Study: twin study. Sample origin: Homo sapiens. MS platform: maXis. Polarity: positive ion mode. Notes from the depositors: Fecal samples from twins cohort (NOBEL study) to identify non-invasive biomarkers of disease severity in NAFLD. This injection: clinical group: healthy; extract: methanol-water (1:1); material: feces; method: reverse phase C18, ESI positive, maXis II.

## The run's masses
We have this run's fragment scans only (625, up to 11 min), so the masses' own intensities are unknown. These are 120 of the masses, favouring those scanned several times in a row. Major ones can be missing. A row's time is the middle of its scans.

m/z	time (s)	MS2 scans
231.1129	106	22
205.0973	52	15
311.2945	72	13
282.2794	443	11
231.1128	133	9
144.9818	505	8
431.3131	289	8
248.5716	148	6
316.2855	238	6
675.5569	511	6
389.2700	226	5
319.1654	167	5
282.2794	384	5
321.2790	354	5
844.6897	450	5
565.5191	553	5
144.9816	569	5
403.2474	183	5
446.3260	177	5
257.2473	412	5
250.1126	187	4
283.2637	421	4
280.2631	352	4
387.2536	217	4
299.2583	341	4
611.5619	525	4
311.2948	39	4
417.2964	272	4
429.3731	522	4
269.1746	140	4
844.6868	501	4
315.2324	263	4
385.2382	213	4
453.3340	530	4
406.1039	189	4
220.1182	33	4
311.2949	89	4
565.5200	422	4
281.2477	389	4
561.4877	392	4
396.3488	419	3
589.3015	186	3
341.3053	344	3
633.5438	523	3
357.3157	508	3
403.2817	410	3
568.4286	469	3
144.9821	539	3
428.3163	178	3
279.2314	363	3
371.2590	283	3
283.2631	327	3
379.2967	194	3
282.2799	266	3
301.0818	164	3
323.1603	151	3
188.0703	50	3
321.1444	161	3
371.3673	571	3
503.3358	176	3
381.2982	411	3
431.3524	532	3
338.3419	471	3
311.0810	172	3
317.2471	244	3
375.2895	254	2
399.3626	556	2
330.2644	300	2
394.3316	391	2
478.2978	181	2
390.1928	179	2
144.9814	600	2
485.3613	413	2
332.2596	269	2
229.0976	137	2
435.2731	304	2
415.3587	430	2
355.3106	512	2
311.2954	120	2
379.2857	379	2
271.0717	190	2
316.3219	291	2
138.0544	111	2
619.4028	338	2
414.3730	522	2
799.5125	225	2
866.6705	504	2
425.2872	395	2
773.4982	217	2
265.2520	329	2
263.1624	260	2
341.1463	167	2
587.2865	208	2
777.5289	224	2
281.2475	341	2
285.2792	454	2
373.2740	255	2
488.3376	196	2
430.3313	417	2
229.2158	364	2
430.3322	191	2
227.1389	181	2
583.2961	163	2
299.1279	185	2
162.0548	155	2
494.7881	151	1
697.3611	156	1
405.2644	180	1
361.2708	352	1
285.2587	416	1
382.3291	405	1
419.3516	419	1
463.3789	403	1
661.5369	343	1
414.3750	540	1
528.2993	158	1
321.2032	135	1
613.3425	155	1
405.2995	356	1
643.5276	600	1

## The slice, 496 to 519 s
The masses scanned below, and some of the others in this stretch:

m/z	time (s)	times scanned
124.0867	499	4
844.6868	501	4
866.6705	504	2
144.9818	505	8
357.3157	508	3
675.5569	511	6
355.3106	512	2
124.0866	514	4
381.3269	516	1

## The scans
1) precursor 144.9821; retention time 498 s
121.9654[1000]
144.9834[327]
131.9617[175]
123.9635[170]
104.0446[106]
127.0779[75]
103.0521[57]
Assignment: Reads as inorganic or metal-containing ion.

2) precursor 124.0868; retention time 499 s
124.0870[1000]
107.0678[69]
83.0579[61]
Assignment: Ion formula C6H10N3+; adduct and structure open. This scan alone may not settle the call.

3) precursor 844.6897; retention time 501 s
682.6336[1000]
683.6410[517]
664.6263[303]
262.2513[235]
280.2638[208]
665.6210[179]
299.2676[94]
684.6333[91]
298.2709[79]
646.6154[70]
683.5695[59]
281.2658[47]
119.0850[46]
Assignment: C48H94NO10+; most likely C48H93NO10 as [M+H]+. No structure assigned. Class: Sphingolipids. This scan alone may not settle the call.
Assigned peaks:
- 682.6336: C42H84NO5+
- 665.6210: C46H81O2+
- 280.2638: C18H34NO+
- 262.2513: C18H32N+
- 119.0850: C9H11+

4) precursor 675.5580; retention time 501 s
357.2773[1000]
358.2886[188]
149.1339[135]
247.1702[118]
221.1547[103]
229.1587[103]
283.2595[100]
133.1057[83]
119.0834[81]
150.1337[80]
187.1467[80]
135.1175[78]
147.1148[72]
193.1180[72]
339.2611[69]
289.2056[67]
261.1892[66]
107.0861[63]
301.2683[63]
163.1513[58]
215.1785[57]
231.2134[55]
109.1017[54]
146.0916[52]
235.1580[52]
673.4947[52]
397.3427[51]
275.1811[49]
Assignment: C42H75O6+; most likely C42H74O6 as [M+H]+. No structure assigned. This scan alone may not settle the call.
Possible structures for C42H74O6 [M+H]+ (probability):
- CCCCCCC(O)CCCCCCCCCCC(=O)OC1CCC2(C)C(CCC3C2CC(O)C2(C)C(C(C)CCC(=O)O)CCC32)C1 (in silico), p=0.07
- CCCCCCC(O)CCCCCCCCCCC(=O)OC1CCC2(C)C(C1)CC(O)C1C2CCC2(C)C(C(C)CCC(=O)O)CCC12 (in silico), p=0.05
- other, p=0.88
Assigned peaks:
- 397.3427: C28H45O+
- 357.2773: C24H37O2+
- 229.1587: C16H21O+
- 215.1785: C16H23+
- 187.1467: C14H19+
- 109.1017: C8H13+
- 107.0861: C8H11+

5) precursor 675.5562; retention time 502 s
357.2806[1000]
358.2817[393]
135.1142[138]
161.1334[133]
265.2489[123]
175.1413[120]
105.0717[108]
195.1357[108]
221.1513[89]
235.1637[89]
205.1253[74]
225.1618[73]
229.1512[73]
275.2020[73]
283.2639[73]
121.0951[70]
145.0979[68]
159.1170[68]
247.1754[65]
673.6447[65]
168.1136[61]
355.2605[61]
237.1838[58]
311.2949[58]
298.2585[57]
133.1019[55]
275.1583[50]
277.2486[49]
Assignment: Ion formula probably C42H75O6+. This scan alone may not settle the call.

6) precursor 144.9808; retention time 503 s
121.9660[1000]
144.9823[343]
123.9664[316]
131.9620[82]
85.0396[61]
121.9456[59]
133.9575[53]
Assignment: Reads as inorganic or metal-containing ion.

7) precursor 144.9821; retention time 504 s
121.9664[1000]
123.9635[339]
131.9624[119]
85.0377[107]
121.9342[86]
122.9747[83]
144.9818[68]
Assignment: Reads as inorganic or metal-containing ion.

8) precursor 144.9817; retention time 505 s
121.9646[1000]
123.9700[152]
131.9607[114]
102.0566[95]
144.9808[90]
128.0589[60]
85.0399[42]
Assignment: Reads as inorganic or metal-containing ion.

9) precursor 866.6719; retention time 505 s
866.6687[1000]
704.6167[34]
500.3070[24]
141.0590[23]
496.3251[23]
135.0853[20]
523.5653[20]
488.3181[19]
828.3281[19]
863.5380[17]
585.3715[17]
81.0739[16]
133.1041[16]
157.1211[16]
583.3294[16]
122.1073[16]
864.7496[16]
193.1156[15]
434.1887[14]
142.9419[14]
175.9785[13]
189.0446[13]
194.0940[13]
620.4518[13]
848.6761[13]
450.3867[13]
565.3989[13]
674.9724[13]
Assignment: Appears at about the same time as scan 3, and the two masses fit one molecule, C48H93NO10, as [M+H]+ there and [M+Na]+ here. So this ion is probably C48H93NNaO10+.

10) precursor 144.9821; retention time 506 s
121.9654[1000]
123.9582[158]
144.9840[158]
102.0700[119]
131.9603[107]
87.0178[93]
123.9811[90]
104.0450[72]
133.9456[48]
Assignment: Reads as inorganic or metal-containing ion.

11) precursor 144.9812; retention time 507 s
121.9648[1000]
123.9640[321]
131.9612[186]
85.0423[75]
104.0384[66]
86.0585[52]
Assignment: Reads as inorganic or metal-containing ion.

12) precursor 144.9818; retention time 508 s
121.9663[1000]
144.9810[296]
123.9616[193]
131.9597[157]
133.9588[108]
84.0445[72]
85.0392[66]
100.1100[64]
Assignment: Reads as inorganic or metal-containing ion.

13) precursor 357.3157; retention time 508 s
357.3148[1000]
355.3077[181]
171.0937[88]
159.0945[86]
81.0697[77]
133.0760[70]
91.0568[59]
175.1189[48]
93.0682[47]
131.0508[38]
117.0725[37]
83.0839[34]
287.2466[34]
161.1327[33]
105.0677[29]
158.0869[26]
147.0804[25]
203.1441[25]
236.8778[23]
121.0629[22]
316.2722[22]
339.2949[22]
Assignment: Small ions: 161.1327 C12H17+, 81.0697 C6H9+.

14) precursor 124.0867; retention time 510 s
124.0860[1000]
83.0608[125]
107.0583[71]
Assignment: Ion formula C6H10N3+; adduct and structure open. This scan alone may not settle the call.
Assigned peaks:
- 124.0860: C6H10N3+ precursor
- 83.0608: C4H7N2+ (C2H3N lost)

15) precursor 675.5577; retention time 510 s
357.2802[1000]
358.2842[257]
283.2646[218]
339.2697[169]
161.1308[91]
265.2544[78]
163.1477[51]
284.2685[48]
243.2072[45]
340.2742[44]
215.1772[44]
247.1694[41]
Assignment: Ion formula probably C42H75O6+. This scan alone may not settle the call.

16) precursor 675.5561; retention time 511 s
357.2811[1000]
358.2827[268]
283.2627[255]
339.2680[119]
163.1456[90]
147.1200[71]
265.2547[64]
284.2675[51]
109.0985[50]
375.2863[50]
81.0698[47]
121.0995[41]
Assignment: Ion formula probably C42H75O6+. This scan alone may not settle the call.

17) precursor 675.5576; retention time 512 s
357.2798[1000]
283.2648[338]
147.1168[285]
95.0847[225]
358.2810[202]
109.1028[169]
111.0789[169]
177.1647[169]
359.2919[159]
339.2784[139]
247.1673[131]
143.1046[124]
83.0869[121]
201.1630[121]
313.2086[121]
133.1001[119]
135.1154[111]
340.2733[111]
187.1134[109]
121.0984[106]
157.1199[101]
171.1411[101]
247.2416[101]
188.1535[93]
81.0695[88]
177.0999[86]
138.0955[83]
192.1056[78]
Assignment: C42H75O6+; most likely C42H74O6 as [M+H]+. No structure assigned. Class: Steroids and steroid derivatives. This scan alone may not settle the call.
Possible structures for C42H74O6 [M+H]+ (probability):
- CCCCCCC(O)CCCCCCCCCCC(=O)OC1CCC2(C)C(CCC3C2CC(O)C2(C)C(C(C)CCC(=O)O)CCC32)C1 (in silico), p=0.07
- CCCCCCC(O)CCCCCCCCCCC(=O)OC1CCC2(C)C(C1)CC(O)C1C2CCC2(C)C(C(C)CCC(=O)O)CCC12 (in silico), p=0.05
- other, p=0.88
Assigned peaks:
- 359.2919: C24H39O2+
- 357.2798: C24H37O2+
- 340.2733: C24H36O+•
- 247.2416: C18H31+
- 247.1673: C16H23O2+
- 201.1630: C15H21+
- 147.1168: C11H15+
- 135.1154: C10H15+
- 133.1001: C10H13+
- 95.0847: C7H11+
- 81.0695: C6H9+

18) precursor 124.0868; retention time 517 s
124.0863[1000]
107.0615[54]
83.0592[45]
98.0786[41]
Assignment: Ion formula C6H10N3+; adduct and structure open. This scan alone may not settle the call.

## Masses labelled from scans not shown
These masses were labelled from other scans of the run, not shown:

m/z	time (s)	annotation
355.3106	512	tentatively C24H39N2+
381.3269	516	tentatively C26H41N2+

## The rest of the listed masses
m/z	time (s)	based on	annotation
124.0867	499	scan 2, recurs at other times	probably C6H10N3+ (perhaps background, or a peak's tail)
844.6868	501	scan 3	probably C48H93NO10 [M+H]+
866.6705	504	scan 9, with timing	probably [M+Na]+ of the molecule that gives 844.6868 (C48H93NO10)
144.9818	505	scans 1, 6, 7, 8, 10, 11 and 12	probably an inorganic or metal-containing ion
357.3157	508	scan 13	not assigned
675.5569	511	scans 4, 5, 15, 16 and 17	probably C42H74O6 [M+H]+
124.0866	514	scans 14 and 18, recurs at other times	probably C6H10N3+ (perhaps background, or a peak's tail)

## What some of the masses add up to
- At 501 s, 2 masses probably come from one molecule, C48H93NO10: 844.6868 [M+H]+ and 866.6705 [M+Na]+.